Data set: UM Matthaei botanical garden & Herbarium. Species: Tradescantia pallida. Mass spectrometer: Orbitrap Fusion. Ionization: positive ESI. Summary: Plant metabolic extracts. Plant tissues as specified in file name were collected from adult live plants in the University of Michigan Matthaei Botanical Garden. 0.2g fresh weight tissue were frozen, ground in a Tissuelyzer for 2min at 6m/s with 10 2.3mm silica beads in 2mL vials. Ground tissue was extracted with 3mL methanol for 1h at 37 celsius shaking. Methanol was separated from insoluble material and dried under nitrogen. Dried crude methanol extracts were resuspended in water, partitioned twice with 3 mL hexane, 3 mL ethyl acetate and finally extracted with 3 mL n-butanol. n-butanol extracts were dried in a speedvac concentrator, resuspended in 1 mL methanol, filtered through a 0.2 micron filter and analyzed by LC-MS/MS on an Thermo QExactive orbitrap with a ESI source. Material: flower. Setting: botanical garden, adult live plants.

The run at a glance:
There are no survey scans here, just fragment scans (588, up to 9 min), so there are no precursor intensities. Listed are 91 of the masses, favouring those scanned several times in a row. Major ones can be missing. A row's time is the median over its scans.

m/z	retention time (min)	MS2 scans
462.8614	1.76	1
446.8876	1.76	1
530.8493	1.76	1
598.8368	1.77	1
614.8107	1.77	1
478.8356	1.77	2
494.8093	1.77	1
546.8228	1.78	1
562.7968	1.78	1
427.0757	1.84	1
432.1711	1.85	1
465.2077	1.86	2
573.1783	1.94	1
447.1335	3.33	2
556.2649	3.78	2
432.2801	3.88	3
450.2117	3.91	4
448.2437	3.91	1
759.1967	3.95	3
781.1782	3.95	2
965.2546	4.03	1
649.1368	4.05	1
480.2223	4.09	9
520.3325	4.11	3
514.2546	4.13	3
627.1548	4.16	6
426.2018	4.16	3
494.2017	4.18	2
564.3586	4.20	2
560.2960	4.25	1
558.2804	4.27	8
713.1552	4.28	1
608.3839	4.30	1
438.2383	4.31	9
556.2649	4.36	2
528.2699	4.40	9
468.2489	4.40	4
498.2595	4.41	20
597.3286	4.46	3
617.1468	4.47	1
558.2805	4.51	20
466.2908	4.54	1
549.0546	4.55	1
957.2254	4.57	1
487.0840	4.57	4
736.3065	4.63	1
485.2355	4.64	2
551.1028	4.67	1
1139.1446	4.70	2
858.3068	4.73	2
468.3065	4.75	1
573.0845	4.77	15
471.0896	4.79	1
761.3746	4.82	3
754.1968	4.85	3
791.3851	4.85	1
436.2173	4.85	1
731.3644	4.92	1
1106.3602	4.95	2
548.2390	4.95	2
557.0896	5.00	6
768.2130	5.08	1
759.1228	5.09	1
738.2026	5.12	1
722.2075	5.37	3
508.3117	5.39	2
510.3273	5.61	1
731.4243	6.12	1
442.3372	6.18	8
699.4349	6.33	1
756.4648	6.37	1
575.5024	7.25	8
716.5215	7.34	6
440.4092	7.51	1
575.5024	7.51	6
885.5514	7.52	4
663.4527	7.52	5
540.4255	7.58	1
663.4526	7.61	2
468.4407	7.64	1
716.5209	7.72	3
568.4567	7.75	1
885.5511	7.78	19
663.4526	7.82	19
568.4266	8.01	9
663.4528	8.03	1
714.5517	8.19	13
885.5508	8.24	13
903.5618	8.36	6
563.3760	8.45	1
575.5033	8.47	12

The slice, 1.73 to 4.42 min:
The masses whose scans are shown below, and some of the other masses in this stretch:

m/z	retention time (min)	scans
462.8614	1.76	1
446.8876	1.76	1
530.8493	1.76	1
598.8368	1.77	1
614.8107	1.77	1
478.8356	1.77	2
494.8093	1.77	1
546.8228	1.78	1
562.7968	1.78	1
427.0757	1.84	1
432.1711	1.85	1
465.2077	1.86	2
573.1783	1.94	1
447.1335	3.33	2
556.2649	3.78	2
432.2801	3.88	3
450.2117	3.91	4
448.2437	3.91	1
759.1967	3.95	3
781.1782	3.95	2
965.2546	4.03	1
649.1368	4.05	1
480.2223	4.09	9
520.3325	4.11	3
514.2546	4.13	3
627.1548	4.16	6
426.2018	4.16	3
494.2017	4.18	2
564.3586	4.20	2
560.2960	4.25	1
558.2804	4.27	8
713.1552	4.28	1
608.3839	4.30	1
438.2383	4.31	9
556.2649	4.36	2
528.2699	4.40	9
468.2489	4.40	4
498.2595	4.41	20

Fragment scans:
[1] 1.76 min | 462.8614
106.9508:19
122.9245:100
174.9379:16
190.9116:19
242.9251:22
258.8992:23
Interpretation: Likely inorganic or metal-containing ion.

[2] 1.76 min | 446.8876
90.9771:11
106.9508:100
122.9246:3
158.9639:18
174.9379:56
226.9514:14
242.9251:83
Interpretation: Likely inorganic or metal-containing ion.

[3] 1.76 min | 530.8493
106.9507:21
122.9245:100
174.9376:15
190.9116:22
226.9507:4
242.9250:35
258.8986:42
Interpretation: Likely inorganic or metal-containing ion.

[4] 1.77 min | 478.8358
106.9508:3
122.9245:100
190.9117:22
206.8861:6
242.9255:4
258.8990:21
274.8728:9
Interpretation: Likely inorganic or metal-containing ion.

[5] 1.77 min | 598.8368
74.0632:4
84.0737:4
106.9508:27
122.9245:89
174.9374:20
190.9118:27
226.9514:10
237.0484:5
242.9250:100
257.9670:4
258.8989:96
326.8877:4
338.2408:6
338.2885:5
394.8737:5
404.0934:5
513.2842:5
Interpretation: Likely inorganic or metal-containing ion.

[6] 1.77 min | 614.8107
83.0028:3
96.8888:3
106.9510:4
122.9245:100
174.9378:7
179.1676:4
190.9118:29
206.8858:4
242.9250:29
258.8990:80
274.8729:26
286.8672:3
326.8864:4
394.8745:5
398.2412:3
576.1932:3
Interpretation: Likely inorganic or metal-containing ion.

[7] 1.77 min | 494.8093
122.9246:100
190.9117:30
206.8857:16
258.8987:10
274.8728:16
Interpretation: Likely inorganic or metal-containing ion.

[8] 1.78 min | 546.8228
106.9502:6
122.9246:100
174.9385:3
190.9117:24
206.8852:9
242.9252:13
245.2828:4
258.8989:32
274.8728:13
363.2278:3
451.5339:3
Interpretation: Likely inorganic or metal-containing ion.

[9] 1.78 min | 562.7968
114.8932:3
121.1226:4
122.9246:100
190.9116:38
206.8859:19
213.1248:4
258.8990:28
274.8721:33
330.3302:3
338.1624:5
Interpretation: Likely inorganic or metal-containing ion.

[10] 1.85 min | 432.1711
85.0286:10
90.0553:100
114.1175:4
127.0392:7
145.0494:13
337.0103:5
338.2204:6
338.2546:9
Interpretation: Formula candidates: C15H30NO13+ 0.61. If C15H30NO13+: fragments: 145.0494 C6H9O4+, 127.0392 C6H7O3+, 85.0286 C4H5O2+. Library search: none.

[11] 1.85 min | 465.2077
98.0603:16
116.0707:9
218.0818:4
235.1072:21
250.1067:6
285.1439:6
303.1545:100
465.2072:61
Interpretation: [M+H]+ of C19H32N2O11; a weak lead is COC1=C(NC(CCC(N)=O)COC2OC(CO)C(O)C(O)C2O)CC(O)(CO)CC1=O or something close to it.
Peak formulas, by exact mass:
- m/z 98.0603 C5H8NO+
- m/z 116.0707 C5H10NO2+
- m/z 235.1072 C12H15N2O3+
- m/z 250.1067 C13H16NO4+
- m/z 285.1439 C13H21N2O5+
- m/z 303.1545 C13H23N2O6+
- m/z 465.2072 C19H33N2O11+ (precursor)
Possible structures for C19H32N2O11 [M+H]+ (probability):
- COC1=C(NC(CCC(N)=O)COC2OC(CO)C(O)C(O)C2O)CC(O)(CO)CC1=O: 0.38
- COC1=C(NC(CCC(N)=O)COC2C(CO)OC(O)C(O)C2O)CC(O)(CO)CC1=O: 0.18
- COC1=C(NC(CO)CCC(N)=O)CC(CO)(OC2C(CO)OC(O)C(O)C2O)CC1=O: 0.03
- other: 0.41

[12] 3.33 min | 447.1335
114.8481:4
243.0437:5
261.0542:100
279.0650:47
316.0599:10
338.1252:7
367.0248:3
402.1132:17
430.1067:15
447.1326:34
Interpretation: Losses from the precursor: NH3 to 430.1067, CH3NO to 402.1132. Formula candidates: C28H19N2O4+ 0.54; C20H23N4O6S+ 0.40. If C28H19N2O4+: peaks explained: 430.1067 C28H16NO4+, 402.1132 C27H16NO3+, 316.0599 C19H10NO4+, 279.0650 C17H11O4+, 261.0542 C17H9O3+. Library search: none.

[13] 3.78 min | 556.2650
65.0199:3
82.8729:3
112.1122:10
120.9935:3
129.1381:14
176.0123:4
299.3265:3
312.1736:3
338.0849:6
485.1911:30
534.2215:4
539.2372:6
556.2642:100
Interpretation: Losses from the precursor: NH3 to 539.2372. Small ions: 129.1381 C7H17N2+, 112.1122 C7H14N+. Formula: undetermined. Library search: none.

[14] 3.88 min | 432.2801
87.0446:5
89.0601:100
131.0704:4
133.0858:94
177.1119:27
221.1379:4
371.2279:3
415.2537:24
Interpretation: [M+NH4]+ of C18H38O10, probably Nonaethylene glycol, OCCOCCOCCOCCOCCOCCOCCOCCOCCO.
Peak formulas, by exact mass:
- m/z 87.0446 C4H7O2+
- m/z 89.0601 C4H9O2+ (*CCOCCO)
- m/z 133.0858 C6H13O3+ (*CCOCCOCCO)
- m/z 177.1119 C8H17O4+ (*CCOCCOCCOCCO)
- m/z 221.1379 C10H21O5+ (*CCOCCOCCOCCOCCO)
- m/z 415.2537 C18H39O10+ loss of NH3
Possible structures for C18H38O10 [M+NH4]+ (probability):
- Nonaethylene glycol, OCCOCCOCCOCCOCCOCCOCCOCCOCCO: 0.88
- other: 0.12

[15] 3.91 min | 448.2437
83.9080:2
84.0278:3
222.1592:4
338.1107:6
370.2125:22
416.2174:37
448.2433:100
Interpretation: Ion formula probably C23H34N3O6+. Another ion of the same compound would help confirm this.
Peak formulas, by exact mass:
- m/z 222.1592 C12H20N3O+
- m/z 370.2125 C21H28N3O3+ loss of C2H6O3
- m/z 416.2174 C22H30N3O5+ loss of CH4O
- m/z 448.2433 C23H34N3O6+ (precursor)

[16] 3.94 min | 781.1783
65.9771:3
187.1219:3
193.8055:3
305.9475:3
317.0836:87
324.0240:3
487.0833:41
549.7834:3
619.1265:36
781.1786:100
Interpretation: [M+Na]+ of C32H38O21; a weak lead is O=c1c(OC2OC(CO)C(O)C(O)C2OC2OCC(O)C(O)C2O)c(-c2ccc(O)c(O)c2)oc2cc(OC3OC(CO)C(O)C(O)C3O)cc(O)c12 or something close to it. Likely class: Flavonoids.
Peak formulas, by exact mass:
- m/z 317.0836 C11H18NaO9+
- m/z 487.0833 C21H20NaO12+
- m/z 619.1265 C26H28NaO16+
- m/z 781.1786 C32H38NaO21+ (precursor)

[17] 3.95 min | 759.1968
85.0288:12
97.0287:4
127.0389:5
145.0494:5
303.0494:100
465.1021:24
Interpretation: Elutes with scan 16, and the two masses fit one molecule, C32H38O21, as [M+Na]+ there and [M+H]+ here. That would make the ion C32H39O21+.
Peak formulas, by exact mass:
- m/z 85.0288 C4H5O2+
- m/z 127.0389 C6H7O3+
- m/z 145.0494 C6H9O4+
- m/z 303.0494 C15H11O7+
- m/z 465.1021 C21H21O12+
Possible structures for C32H38O21 [M+H]+ (probability):
- O=c1c(OC2OC(CO)C(O)C(O)C2OC2OCC(O)C(OC3OC(CO)C(O)C(O)C3O)C2O)c(-c2ccc(O)c(O)c2)oc2cc(O)cc(O)c12: 0.07
- O=c1c(OC2OC(CO)C(O)C(O)C2OC2OCC(O)C(O)C2O)c(-c2ccc(O)c(O)c2)oc2cc(OC3OC(CO)C(O)C(O)C3O)cc(O)c12: 0.04
- other: 0.89

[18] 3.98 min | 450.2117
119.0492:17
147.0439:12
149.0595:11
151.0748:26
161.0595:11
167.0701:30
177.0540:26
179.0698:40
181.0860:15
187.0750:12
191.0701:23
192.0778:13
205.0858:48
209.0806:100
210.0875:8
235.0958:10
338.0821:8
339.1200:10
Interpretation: The ion is C23H32NO8+.
Peak formulas, by exact mass:
- m/z 119.0492 C8H7O+
- m/z 147.0439 C9H7O2+
- m/z 149.0595 C9H9O2+
- m/z 151.0748 C9H11O2+
- m/z 161.0595 C10H9O2+
- m/z 167.0701 C9H11O3+
- m/z 177.0540 C10H9O3+
- m/z 179.0698 C10H11O3+
- m/z 181.0860 C10H13O3+
- m/z 187.0750 C12H11O2+
- m/z 191.0701 C11H11O3+
- m/z 192.0778 C11H12O3+•
- m/z 205.0858 C12H13O3+
- m/z 209.0806 C11H13O4+
- m/z 235.0958 C13H15O4+

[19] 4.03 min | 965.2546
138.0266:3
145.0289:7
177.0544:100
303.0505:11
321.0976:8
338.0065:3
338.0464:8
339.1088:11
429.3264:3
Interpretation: Likely formula C43H48O25 ([M+H]+, ion C43H49O25+). Likely class: Flavonoids.
Peak formulas, by exact mass:
- m/z 145.0289 C9H5O2+
- m/z 177.0544 C10H9O3+
- m/z 303.0505 C15H11O7+
- m/z 321.0976 C16H17O7+
- m/z 339.1088 C16H19O8+
Possible structures for C43H48O25 [M+H]+ (probability):
- COc1cc(C=CC(=O)OCC2OC(OC3C(OC4C(Oc5c(-c6ccc(O)c(O)c6)oc6cc(O)cc(O)c6c5=O)OC(CO)C(O)C4O)OC(CO)C(O)C3O)C(O)C(O)C2O)ccc1O: 0.13
- COc1cc(C=CC(=O)OCC2OC(OC3C(Oc4c(-c5ccc(O)c(O)c5)oc5cc(OC6OC(CO)C(O)C(O)C6O)cc(O)c5c4=O)OC(CO)C(O)C3O)C(O)C(O)C2O)ccc1O (in silico): 0.13
- COc1cc(C=CC(=O)OC2C(OC3C(Oc4c(-c5ccc(O)c(O)c5)oc5cc(OC6OC(CO)C(O)C(O)C6O)cc(O)c5c4=O)OC(CO)C(O)C3O)OC(CO)C(O)C2O)ccc1O: 0.05
- COc1cc(C=CC(=O)OCC2OC(OC3C(Oc4c(-c5ccc(O)c(O)c5)oc5cc(O)cc(O)c5c4=O)OC(CO)C(O)C3O)C(O)C(OC3OC(CO)C(O)C(O)C3O)C2O)ccc1O (in silico): 0.03
- other: 0.66

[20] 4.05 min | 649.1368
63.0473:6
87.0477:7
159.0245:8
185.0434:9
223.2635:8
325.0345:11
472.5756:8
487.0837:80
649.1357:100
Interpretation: Likely Quercetin 3-O-sophoroside, O=c1c(OC2OC(CO)C(O)C(O)C2OC2OC(CO)C(O)C(O)C2O)c(-c2ccc(O)c(O)c2)oc2cc(O)cc(O)c12 or a close isomer (C27H30O17, [M+Na]+). This scan alone may not settle the call.
Peak formulas, by exact mass:
- m/z 325.0345 C17H9O7+
- m/z 487.0837 C21H20NaO12+
- m/z 649.1357 C27H30NaO17+ (precursor)

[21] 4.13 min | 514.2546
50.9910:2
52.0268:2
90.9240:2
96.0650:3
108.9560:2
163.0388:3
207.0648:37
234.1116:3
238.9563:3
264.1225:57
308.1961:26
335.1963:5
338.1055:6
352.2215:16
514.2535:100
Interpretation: Likely formula C27H35N3O7 ([M+H]+, ion C27H36N3O7+).
Peak formulas, by exact mass:
- m/z 163.0388 C9H7O3+
- m/z 207.0648 C11H11O4+
- m/z 234.1116 C13H16NO3+
- m/z 264.1225 C14H18NO4+
- m/z 308.1961 C16H26N3O3+
- m/z 335.1963 C18H27N2O4+
- m/z 514.2535 C27H36N3O7+ (precursor)
Possible structures for C27H35N3O7 [M+H]+ (probability):
- COc1cc(C=CC(=O)NCCCNCCCCNC(=O)C=Cc2ccc(O)c(O)c2)cc(OC)c1O (in silico): 0.12
- COc1cc(C=CC(=O)NCCCCNCCCNC(=O)C=Cc2ccc(O)c(O)c2)cc(OC)c1O (in silico): 0.08
- other: 0.80

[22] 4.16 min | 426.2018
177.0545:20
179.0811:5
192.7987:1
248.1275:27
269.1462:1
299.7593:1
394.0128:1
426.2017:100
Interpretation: Ion formula probably C23H28N3O5+.
Peak formulas, by exact mass:
- m/z 177.0545 C10H9O3+
- m/z 179.0811 C9H11N2O2+
- m/z 248.1275 C14H18NO3+
- m/z 426.2017 C23H28N3O5+ (precursor)

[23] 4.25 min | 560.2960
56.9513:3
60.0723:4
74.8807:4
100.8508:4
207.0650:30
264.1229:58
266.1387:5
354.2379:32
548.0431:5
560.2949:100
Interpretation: Ion formula probably C29H42N3O8+.
Peak formulas, by exact mass:
- m/z 207.0650 C11H11O4+
- m/z 264.1229 C14H18NO4+
- m/z 266.1387 C14H20NO4+
- m/z 354.2379 C18H32N3O4+
- m/z 560.2949 C29H42N3O8+ (precursor)

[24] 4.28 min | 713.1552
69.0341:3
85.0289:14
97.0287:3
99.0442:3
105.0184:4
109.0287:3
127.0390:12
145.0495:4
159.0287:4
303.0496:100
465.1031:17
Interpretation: Likely formula C30H32O20 ([M+H]+, ion C30H33O20+).
Peak formulas, by exact mass:
- m/z 85.0289 C4H5O2+
- m/z 127.0390 C6H7O3+
- m/z 145.0495 C6H9O4+
- m/z 303.0496 C15H11O7+
- m/z 465.1031 C21H21O12+
Possible structures for C30H32O20 [M+H]+ (probability):
- O=C(O)CC(=O)OCC1OC(Oc2c(-c3ccc(OC4OC(CO)C(O)C(O)C4O)c(O)c3)oc3cc(O)cc(O)c3c2=O)C(O)C(O)C1O: 0.13
- O=C(O)CC(=O)OCC1OC(OCC2OC(Oc3c(-c4ccc(O)c(O)c4)oc4cc(O)cc(O)c4c3=O)C(O)C(O)C2O)C(O)C(O)C1O (in silico): 0.11
- O=C(O)CC(=O)OCC1OC(Oc2c(-c3ccc(O)c(OC4OC(CO)C(O)C(O)C4O)c3)oc3cc(O)cc(O)c3c2=O)C(O)C(O)C1O (in silico): 0.03
- other: 0.73

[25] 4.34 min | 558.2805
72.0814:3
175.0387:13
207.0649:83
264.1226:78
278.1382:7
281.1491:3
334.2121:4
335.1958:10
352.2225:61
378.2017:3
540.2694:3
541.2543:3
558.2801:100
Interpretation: [M+H]+ of C29H39N3O8; best candidate, uncertain: N(1),N(8)-bis(sinapoyl)-spermidine, COc1cc(C=CC(=O)NCCCCNCCCNC(=O)C=Cc2cc(OC)c(O)c(OC)c2)cc(OC)c1O.
Peak formulas, by exact mass:
- m/z 175.0387 C10H7O3+
- m/z 207.0649 C11H11O4+
- m/z 264.1226 C14H18NO4+
- m/z 278.1382 C15H20NO4+
- m/z 281.1491 C14H21N2O4+
- m/z 334.2121 C18H28N3O3+
- m/z 335.1958 C18H27N2O4+
- m/z 352.2225 C18H30N3O4+
- m/z 558.2801 C29H40N3O8+ (precursor)
Possible structures for C29H39N3O8 [M+H]+ (probability):
- N(1),N(8)-bis(sinapoyl)-spermidine, COc1cc(C=CC(=O)NCCCCNCCCNC(=O)C=Cc2cc(OC)c(O)c(OC)c2)cc(OC)c1O: 0.55
- COc1cc(C=CC(=O)NCCCCN(CCCN)C(=O)C=Cc2cc(OC)c(O)c(OC)c2)cc(OC)c1O: 0.11
- COc1cc(C=CC(=O)NCCCN(CCCCN)C(=O)C=Cc2cc(OC)c(O)c(OC)c2)cc(OC)c1O: 0.09
- other: 0.25

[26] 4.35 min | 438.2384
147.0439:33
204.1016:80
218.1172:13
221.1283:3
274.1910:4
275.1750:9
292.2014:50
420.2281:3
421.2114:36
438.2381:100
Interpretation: The ion is C25H32N3O4+.
Peak formulas, by exact mass:
- m/z 147.0439 C9H7O2+
- m/z 204.1016 C12H14NO2+
- m/z 218.1172 C13H16NO2+
- m/z 274.1910 C16H24N3O+
- m/z 275.1750 C16H23N2O2+
- m/z 292.2014 C16H26N3O2+
- m/z 421.2114 C25H29N2O4+ loss of NH3
- m/z 438.2381 C25H32N3O4+ (precursor)

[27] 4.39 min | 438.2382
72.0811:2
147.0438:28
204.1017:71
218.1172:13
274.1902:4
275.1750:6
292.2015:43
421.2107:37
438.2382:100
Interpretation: The ion is C25H32N3O4+.
Peak formulas, by exact mass:
- m/z 147.0438 C9H7O2+
- m/z 204.1017 C12H14NO2+
- m/z 218.1172 C13H16NO2+
- m/z 274.1902 C16H24N3O+
- m/z 275.1750 C16H23N2O2+
- m/z 292.2015 C16H26N3O2+
- m/z 421.2107 C25H29N2O4+ loss of NH3
- m/z 438.2382 C25H32N3O4+ (precursor)

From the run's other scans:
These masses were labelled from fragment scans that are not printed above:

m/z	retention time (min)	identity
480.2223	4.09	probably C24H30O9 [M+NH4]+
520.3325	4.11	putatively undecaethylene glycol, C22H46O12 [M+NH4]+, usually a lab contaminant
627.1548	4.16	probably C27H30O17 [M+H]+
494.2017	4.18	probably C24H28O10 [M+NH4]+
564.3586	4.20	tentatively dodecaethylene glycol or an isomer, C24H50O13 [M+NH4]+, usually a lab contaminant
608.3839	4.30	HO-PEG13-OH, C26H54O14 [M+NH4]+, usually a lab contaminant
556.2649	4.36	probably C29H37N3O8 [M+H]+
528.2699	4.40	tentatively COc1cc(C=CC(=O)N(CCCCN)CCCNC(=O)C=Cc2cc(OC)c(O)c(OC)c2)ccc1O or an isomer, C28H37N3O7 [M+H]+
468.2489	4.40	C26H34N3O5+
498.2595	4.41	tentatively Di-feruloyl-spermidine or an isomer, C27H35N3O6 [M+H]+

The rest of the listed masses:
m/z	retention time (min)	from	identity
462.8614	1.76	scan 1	probably an inorganic or metal-containing ion
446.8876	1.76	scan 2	probably an inorganic or metal-containing ion
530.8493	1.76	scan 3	probably an inorganic or metal-containing ion
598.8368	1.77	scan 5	probably an inorganic or metal-containing ion
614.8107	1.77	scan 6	probably an inorganic or metal-containing ion
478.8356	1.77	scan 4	probably an inorganic or metal-containing ion
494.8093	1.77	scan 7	probably an inorganic or metal-containing ion
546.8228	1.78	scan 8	probably an inorganic or metal-containing ion
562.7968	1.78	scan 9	probably an inorganic or metal-containing ion
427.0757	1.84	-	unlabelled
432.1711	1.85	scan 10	unlabelled
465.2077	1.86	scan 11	tentatively COC1=C(NC(CCC(N)=O)COC2OC(CO)C(O)C(O)C2O)CC(O)(CO)CC1=O or an isomer, C19H32N2O11 [M+H]+
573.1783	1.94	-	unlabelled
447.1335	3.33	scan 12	unlabelled
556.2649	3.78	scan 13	unlabelled
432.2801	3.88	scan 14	likely Nonaethylene glycol, C18H38O10 [M+NH4]+, usually a lab contaminant
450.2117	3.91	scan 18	C23H32NO8+
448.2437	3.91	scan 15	tentatively C23H34N3O6+
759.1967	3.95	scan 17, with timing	probably [M+H]+ of the molecule that gives 781.1782 (C32H38O21)
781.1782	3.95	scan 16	tentatively O=c1c(OC2OC(CO)C(O)C(O)C2OC2OCC(O)C(O)C2O)c(-c2ccc(O)c(O)c2)oc2cc(OC3OC(CO)C(O)C(O)C3O)cc(O)c12 or an isomer, C32H38O21 [M+Na]+
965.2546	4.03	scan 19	probably C43H48O25 [M+H]+
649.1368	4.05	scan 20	likely Quercetin 3-O-sophoroside or an isomer, C27H30O17 [M+Na]+
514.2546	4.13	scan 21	probably C27H35N3O7 [M+H]+
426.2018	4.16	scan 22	tentatively C23H28N3O5+
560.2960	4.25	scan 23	tentatively C29H42N3O8+
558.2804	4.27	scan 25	tentatively N(1),N(8)-bis(sinapoyl)-spermidine, C29H39N3O8 [M+H]+
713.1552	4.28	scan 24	probably C30H32O20 [M+H]+
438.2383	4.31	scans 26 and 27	C25H32N3O4+

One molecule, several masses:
- At 3.95 min, 2 masses probably come from one molecule, tentatively O=c1c(OC2OC(CO)C(O)C(O)C2OC2OCC(O)C(O)C2O)c(-c2ccc(O)c(O)c2)oc2cc(OC3OC(CO)C(O)C(O)C3O)cc(O)c12 or an isomer (C32H38O21): 781.1782 [M+Na]+ and 759.1967 [M+H]+.